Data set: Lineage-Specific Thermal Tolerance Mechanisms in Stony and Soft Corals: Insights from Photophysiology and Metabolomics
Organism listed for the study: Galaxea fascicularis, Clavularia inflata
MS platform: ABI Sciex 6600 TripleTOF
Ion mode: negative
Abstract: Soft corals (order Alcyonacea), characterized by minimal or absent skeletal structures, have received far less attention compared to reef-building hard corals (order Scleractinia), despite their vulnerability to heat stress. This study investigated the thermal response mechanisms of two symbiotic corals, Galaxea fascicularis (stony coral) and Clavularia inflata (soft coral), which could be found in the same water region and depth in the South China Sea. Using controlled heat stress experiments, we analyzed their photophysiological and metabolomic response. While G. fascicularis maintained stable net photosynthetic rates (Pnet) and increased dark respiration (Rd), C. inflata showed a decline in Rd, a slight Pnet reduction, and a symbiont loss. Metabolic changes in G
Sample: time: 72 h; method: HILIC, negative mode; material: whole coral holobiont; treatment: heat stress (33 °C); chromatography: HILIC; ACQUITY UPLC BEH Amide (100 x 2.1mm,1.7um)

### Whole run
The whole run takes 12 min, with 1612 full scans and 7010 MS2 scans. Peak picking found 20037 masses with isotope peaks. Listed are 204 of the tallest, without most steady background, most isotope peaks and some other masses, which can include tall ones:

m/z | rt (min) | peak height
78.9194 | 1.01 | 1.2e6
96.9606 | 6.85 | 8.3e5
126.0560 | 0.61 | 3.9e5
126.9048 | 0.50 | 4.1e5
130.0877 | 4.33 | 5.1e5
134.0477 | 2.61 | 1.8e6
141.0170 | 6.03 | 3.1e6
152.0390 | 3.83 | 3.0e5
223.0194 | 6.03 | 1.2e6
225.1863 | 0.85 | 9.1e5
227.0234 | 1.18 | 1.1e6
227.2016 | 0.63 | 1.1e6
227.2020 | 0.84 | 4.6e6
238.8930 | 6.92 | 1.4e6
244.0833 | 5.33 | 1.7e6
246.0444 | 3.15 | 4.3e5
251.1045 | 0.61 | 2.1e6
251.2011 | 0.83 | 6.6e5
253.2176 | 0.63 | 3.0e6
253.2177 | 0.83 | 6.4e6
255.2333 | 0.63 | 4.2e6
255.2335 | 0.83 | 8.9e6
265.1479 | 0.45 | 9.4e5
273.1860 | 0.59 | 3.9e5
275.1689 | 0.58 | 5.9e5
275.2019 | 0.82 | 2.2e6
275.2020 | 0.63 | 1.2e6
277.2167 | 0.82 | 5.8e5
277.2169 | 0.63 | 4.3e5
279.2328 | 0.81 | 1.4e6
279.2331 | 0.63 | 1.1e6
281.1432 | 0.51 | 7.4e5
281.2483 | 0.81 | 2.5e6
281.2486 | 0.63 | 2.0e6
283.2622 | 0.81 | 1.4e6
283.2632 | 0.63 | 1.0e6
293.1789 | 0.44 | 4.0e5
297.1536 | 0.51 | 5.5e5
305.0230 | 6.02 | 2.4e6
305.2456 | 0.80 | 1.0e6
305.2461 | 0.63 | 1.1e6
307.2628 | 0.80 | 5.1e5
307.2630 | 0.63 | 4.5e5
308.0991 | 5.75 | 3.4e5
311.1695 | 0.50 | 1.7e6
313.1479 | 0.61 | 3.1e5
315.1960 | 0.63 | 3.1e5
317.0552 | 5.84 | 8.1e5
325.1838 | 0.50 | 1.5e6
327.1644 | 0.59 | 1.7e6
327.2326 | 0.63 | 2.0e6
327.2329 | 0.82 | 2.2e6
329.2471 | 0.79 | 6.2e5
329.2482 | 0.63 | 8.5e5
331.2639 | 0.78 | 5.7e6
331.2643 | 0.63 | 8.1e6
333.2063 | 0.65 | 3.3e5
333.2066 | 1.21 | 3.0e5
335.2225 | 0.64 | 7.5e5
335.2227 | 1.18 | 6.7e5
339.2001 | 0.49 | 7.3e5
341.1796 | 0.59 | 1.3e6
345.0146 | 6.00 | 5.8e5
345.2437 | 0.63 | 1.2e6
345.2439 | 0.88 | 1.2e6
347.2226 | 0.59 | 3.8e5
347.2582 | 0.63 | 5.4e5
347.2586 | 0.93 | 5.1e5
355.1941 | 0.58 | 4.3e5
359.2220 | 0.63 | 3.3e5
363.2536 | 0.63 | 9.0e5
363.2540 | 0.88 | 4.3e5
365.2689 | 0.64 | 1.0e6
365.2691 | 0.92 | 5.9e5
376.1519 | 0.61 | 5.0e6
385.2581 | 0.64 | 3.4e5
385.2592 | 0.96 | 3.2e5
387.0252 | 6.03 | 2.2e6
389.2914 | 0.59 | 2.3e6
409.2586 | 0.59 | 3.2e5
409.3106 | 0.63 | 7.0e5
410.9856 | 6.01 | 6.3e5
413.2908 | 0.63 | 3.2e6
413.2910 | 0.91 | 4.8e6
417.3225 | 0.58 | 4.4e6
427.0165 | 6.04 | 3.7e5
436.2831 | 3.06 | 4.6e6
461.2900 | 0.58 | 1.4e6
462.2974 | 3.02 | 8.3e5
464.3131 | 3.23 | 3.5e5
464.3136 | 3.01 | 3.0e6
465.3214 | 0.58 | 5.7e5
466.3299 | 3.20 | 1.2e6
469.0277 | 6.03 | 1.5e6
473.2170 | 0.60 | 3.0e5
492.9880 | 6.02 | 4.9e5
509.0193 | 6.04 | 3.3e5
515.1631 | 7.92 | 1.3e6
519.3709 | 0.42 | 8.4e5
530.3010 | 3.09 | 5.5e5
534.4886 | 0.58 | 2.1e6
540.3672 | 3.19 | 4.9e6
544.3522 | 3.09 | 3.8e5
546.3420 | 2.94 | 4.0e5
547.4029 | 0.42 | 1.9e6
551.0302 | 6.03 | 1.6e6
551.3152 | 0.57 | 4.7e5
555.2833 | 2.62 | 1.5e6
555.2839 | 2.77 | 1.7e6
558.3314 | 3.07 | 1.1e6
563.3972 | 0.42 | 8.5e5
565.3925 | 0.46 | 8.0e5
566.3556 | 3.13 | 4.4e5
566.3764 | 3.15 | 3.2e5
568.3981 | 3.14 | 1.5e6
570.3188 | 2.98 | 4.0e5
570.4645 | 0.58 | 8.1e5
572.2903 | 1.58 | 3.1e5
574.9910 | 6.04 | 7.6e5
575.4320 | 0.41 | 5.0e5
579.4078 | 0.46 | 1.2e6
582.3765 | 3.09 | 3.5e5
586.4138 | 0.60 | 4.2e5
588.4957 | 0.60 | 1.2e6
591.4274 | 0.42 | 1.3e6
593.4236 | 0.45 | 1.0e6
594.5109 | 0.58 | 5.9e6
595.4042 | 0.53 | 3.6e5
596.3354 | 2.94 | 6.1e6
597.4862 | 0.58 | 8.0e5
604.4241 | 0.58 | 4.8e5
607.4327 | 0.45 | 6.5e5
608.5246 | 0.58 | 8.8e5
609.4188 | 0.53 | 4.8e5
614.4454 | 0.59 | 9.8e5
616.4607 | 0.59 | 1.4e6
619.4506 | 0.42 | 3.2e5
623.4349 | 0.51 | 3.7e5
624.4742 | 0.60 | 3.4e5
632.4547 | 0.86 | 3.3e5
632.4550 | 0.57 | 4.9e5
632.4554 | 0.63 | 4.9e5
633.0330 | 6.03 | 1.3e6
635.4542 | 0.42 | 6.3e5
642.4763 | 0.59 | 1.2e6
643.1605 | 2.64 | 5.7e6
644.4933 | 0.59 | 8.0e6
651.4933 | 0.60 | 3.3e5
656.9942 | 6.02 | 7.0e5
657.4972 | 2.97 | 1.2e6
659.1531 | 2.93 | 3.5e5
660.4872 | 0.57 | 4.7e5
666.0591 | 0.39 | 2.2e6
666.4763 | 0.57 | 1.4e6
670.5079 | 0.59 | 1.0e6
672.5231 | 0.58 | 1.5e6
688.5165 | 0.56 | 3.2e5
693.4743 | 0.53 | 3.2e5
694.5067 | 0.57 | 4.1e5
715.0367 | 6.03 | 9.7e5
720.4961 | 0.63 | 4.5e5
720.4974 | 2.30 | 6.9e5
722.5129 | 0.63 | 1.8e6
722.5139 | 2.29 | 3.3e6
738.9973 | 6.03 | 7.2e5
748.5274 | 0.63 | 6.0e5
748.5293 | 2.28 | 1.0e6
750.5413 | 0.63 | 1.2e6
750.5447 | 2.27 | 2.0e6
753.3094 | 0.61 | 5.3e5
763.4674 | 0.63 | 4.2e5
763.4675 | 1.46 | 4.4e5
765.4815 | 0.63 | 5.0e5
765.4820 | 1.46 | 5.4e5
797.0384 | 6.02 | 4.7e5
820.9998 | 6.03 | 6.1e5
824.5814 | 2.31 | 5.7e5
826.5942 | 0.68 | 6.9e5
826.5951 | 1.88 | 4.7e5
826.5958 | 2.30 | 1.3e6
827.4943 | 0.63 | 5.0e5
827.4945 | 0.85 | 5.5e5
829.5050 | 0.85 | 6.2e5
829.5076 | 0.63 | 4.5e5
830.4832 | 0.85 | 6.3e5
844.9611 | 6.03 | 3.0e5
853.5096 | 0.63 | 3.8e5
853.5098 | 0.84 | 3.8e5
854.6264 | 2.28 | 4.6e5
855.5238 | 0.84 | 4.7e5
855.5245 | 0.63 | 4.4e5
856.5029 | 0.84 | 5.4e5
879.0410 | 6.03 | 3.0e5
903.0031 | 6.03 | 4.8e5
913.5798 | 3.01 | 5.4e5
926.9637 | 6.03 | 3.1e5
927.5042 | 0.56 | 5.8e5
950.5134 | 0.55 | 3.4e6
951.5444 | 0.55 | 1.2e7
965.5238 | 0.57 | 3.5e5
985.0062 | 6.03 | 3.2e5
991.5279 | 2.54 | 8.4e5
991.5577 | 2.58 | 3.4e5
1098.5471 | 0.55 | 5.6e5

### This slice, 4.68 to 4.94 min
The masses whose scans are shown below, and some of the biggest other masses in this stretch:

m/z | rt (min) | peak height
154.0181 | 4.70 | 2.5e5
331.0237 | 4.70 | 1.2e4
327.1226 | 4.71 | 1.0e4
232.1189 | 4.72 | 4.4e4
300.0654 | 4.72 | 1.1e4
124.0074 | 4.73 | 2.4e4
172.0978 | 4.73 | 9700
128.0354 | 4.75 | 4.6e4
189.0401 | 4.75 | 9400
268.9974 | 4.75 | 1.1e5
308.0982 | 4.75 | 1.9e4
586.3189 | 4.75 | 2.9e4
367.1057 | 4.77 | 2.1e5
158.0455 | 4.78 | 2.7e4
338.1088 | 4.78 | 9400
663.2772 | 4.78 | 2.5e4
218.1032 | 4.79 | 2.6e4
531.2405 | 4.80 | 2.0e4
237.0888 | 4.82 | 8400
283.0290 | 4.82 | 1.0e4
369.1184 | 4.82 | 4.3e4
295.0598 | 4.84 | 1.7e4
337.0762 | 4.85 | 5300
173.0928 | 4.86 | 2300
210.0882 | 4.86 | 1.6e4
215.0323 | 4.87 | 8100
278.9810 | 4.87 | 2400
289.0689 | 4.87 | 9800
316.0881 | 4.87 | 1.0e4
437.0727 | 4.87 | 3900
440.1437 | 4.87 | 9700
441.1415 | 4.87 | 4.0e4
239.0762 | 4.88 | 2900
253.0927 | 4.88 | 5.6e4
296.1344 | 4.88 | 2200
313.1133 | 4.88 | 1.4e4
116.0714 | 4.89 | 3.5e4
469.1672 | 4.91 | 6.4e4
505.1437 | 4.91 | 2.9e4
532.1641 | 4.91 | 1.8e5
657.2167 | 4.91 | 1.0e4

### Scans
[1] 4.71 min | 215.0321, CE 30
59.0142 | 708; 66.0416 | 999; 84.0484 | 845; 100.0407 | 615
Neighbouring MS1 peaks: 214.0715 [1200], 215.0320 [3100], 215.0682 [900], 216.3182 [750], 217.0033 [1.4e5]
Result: Tentative composition C5H12O7P-. Much of the strong signal is not assigned to this ion.

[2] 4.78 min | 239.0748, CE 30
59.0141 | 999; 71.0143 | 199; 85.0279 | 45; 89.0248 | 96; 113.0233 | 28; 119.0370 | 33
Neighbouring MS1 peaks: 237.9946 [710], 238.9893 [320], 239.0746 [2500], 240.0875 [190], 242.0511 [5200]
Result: The ion is C8H15O8-.
Chance of each structure for C8H16O8 [M-H]-:
- 0.05 2-(2,2-dihydroxyethoxy)-6-(hydroxymethyl)oxane-3,4,5-triol, OCC1OC(OCC(O)O)C(O)C(O)C1O
- 0.05 glycero-galacto-Octulose, OCC(O)C1OC(O)(CO)C(O)C(O)C1O
- 0.05 2-(1,2-dihydroxyethoxy)-6-(hydroxymethyl)oxane-3,4,5-triol, OCC(O)OC1OC(CO)C(O)C(O)C1O
- 0.04 6-(1,2,3-trihydroxypropyl)oxane-2,3,4,5-tetrol, OCC(O)C(O)C1OC(O)C(O)C(O)C1O
- 0.81 not listed
Assigned peaks:
- 89.0248 C3H5O3-
- 71.0143 C3H3O2-
- 59.0141 C2H3O2-

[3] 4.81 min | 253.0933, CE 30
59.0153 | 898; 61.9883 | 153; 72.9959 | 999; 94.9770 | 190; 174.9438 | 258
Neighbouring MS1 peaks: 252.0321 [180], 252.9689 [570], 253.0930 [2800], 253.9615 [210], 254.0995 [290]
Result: The ion is C9H17O8-. This scan alone may not settle the call. Much of the strong signal is not assigned to this ion.

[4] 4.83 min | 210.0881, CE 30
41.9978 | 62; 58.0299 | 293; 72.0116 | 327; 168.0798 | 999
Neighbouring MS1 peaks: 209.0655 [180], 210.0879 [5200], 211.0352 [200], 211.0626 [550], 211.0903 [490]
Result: The ion is C9H12N3O3-. This scan alone may not settle the call.

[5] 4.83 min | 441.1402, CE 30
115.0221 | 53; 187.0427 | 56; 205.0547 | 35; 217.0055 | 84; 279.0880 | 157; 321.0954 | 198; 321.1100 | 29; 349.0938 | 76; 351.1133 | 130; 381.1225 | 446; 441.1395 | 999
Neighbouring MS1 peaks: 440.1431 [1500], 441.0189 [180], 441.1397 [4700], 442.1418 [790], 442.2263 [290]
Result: Tentative composition C20H25O11-. This scan alone may not settle the call.

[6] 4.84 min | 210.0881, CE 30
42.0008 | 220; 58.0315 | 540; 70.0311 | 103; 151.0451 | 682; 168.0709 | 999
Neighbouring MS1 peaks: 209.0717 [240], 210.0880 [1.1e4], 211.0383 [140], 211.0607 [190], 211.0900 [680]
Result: Tentative composition C9H12N3O3-. This scan alone may not settle the call. Much of the strong signal is not assigned to this ion.

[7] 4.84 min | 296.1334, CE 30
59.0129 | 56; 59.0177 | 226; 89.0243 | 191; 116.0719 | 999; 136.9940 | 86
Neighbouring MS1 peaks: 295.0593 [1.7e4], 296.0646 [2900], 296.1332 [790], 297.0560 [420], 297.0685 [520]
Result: Tentative composition C12H18N5O4-. This scan alone may not settle the call. The spectrum may be mixed.
Assigned peaks:
- 116.0719 C5H10NO2-
- 89.0243 C3H5O3-
- 59.0129 C2H3O2-

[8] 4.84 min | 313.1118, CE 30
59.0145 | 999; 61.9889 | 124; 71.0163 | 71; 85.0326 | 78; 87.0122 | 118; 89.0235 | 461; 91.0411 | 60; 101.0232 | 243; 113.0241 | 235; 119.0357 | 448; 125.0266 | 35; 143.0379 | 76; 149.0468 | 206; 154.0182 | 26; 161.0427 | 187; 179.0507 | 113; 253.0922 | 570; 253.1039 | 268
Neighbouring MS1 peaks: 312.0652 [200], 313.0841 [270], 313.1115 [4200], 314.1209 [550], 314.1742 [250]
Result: Appears at about the same time as scan 3, and the two masses fit one molecule, C9H18O8, as [M-H]- there and [M+CH3COO]- here. The ion is then C11H21O10-.
Assigned peaks:
- 253.0922 C9H17O8-
- 119.0357 C4H7O4-
- 113.0241 C5H5O3-
- 91.0411 C3H7O3-
- 89.0235 C3H5O3-
- 59.0145 C2H3O2-

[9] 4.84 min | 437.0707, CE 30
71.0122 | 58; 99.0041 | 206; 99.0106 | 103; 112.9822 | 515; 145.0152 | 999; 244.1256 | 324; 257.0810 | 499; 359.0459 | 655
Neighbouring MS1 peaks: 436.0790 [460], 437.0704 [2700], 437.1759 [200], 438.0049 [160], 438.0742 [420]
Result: C18H12F7N2O3-; most likely C18H13F7N2O3 as [M-H]-. No structure assigned. This scan alone may not settle the call.
Chance of each structure for C18H13F7N2O3 [M-H]-:
- 0.39 O=C(NN=Cc1ccc(F)cc1)c1cc(OCC(F)(F)F)ccc1OCC(F)(F)F
- 0.61 not listed
Assigned peaks:
- 359.0459 C15H8F5N2O3-
- 145.0152 C6H2F3N-•
- 99.0041 C5HF2-
- 71.0122 CH2F3-

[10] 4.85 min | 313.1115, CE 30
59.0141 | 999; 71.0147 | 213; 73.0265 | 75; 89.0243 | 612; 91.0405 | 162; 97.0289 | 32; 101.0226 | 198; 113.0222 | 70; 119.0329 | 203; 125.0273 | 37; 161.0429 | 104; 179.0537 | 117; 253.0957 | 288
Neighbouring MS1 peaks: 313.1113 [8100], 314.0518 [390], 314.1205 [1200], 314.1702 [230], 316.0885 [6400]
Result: Elutes with scan 3, and the two masses fit one molecule, C9H18O8, as [M-H]- there and [M+CH3COO]- here. That would make the ion C11H21O10-.
Chance of each structure for C11H22O10 [M-H]-:
- 0.06 OCC(O)C(O)C(O)COC1OC(CO)C(O)C(O)C1O
- 0.04 4-O-(beta-Glucopyranosyl)-ribitol, OCC(O)C(O)C(CO)OC1OC(CO)C(O)C(O)C1O
- 0.90 not listed
Assigned peaks:
- 91.0405 C3H7O3-
- 89.0243 C3H5O3-
- 71.0147 C3H3O2-
- 59.0141 C2H3O2-

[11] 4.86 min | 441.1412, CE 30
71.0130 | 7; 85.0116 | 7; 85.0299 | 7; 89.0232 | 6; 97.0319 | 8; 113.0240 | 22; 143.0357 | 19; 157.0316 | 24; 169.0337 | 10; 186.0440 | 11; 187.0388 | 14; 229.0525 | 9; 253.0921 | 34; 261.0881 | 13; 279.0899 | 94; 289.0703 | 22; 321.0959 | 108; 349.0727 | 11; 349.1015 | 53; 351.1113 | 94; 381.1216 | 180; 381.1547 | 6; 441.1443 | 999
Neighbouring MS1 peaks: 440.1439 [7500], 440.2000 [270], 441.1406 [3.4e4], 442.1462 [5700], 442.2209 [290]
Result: Precursor loses C2H4O2 to 381.1216, C6H10O5 to 279.0899. Fragments with one fitting formula: 113.0240 C5H5O3-. No confident formula. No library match.

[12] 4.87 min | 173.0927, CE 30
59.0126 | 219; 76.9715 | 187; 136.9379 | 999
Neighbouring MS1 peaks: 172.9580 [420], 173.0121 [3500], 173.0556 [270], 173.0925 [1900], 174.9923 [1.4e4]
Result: C7H13N2O3-; most likely C7H14N2O3 as [M-H]-. No structure assigned. Much of the strong signal is not assigned to this ion. The spectrum may be mixed.

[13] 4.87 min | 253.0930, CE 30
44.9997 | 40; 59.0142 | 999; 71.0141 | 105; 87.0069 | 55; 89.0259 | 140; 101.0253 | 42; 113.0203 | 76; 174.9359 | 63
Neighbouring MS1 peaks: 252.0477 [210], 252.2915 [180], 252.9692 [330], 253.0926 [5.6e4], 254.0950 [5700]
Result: The ion is C9H17O8-.
Chance of each structure:
- 0.27 2-(alpha-galactosyl)glycerol, OCC(CO)OC1OC(CO)C(O)C(O)C1O as [M-H]-
- 0.05 3-ethoxy-6-(hydroxymethyl)oxane-2,4,5-triol, CCOC1C(O)OC(CO)C(O)C1O as [M+HCOO]-
- 0.05 Methyl beta-galactoside, COC1OC(CO)C(O)C(O)C1O as [M+CH3COO]-
- 0.04 6-(ethoxymethyl)oxane-2,3,4,5-tetrol, CCOCC1OC(O)C(O)C(O)C1O as [M+HCOO]-
- 0.03 Quebrachitol, COC1C(O)C(O)C(O)C(O)C1O as [M+CH3COO]-
- 0.56 not listed
Assigned peaks:
- 101.0253 C4H5O3-
- 71.0141 C3H3O2-
- 59.0142 C2H3O2-

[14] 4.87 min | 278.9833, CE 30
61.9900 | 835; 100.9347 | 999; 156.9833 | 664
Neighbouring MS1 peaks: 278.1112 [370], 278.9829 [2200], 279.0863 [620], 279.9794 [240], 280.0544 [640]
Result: Reads as inorganic or metal-containing ion. This scan alone may not settle the call.

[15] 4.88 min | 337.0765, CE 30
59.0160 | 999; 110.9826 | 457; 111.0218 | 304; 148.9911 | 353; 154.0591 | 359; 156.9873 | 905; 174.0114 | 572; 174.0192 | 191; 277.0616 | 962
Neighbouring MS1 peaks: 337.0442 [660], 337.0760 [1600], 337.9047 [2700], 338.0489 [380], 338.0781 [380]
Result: Tentative composition C12H17O11-. This scan alone may not settle the call. Much of the strong signal is not assigned to this ion.

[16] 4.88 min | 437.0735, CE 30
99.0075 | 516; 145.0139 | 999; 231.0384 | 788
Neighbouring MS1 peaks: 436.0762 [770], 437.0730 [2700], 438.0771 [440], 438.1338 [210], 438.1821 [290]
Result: [M-H]- of C18H13F7N2O3; best candidate, uncertain: O=C(NN=Cc1ccc(F)cc1)c1cc(OCC(F)(F)F)ccc1OCC(F)(F)F.
Chance of each structure for C18H13F7N2O3 [M-H]-:
- 0.55 O=C(NN=Cc1ccc(F)cc1)c1cc(OCC(F)(F)F)ccc1OCC(F)(F)F
- 0.45 not listed
Assigned peaks:
- 145.0139 C6H2F3N-•

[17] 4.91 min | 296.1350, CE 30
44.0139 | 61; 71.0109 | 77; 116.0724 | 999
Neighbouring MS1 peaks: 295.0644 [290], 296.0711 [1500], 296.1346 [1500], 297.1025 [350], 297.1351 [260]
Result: Tentative composition C12H18N5O4-. This scan alone may not settle the call. The spectrum may be mixed.
Assigned peaks:
- 116.0724 C5H10NO2-
- 44.0139 CH2NO-

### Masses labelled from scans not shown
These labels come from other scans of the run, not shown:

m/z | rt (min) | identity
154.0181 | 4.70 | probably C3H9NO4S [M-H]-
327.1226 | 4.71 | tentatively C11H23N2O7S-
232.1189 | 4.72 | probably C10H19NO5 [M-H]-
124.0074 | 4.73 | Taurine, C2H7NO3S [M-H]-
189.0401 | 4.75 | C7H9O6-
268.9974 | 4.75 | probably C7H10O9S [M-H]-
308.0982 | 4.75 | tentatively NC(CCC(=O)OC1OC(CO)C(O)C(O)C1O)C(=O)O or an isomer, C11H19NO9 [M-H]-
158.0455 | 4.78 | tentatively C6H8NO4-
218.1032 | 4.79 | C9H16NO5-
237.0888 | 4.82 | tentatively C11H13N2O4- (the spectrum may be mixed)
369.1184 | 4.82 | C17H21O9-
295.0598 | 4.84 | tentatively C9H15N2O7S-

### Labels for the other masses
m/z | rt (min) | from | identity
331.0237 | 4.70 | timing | probably [2M+Na-2H]- of the molecule that gives 154.0181 (C3H9NO4S)
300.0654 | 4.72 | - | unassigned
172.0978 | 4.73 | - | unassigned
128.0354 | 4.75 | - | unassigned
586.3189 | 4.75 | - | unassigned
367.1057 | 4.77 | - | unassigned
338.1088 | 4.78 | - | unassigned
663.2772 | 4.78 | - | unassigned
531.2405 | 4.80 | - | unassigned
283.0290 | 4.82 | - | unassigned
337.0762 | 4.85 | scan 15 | tentatively C12H17O11- (the spectrum may be mixed)
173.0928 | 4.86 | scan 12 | probably C7H14N2O3 [M-H]- (the spectrum may be mixed)
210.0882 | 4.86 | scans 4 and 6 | probably C9H12N3O3-
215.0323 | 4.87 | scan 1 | tentatively C5H12O7P- (the spectrum may be mixed)
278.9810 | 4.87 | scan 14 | probably an inorganic or metal-containing ion
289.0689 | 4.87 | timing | probably [M+Cl]- of the molecule that gives 253.0927 (C9H18O8)
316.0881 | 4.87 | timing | probably [M+NO3]- of the molecule that gives 253.0927 (C9H18O8)
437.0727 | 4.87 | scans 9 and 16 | tentatively O=C(NN=Cc1ccc(F)cc1)c1cc(OCC(F)(F)F)ccc1OCC(F)(F)F, C18H13F7N2O3 [M-H]-
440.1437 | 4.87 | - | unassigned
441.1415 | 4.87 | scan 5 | tentatively C20H25O11-
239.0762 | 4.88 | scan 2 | C8H15O8-
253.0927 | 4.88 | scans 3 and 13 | probably C9H17O8- (the spectrum may be mixed), which with 313.1133, 289.0689 and 316.0881 fits [M-H]- of C9H18O8
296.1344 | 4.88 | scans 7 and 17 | tentatively C12H18N5O4- (the spectrum may be mixed)
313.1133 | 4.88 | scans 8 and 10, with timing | probably [M+CH3COO]- of the molecule that gives 253.0927 (C9H18O8)
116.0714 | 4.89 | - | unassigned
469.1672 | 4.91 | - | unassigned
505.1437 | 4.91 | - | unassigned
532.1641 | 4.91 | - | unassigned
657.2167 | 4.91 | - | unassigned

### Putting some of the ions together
- At 4.70 min, 2 masses probably come from one molecule, C3H9NO4S: 154.0181 [M-H]- and 331.0237 [2M+Na-2H]-.
- At 4.88 min, 4 masses probably come from one molecule, C9H18O8: 253.0927 [M-H]-, 313.1133 [M+CH3COO]-, 289.0689 [M+Cl]- and 316.0881 [M+NO3]-.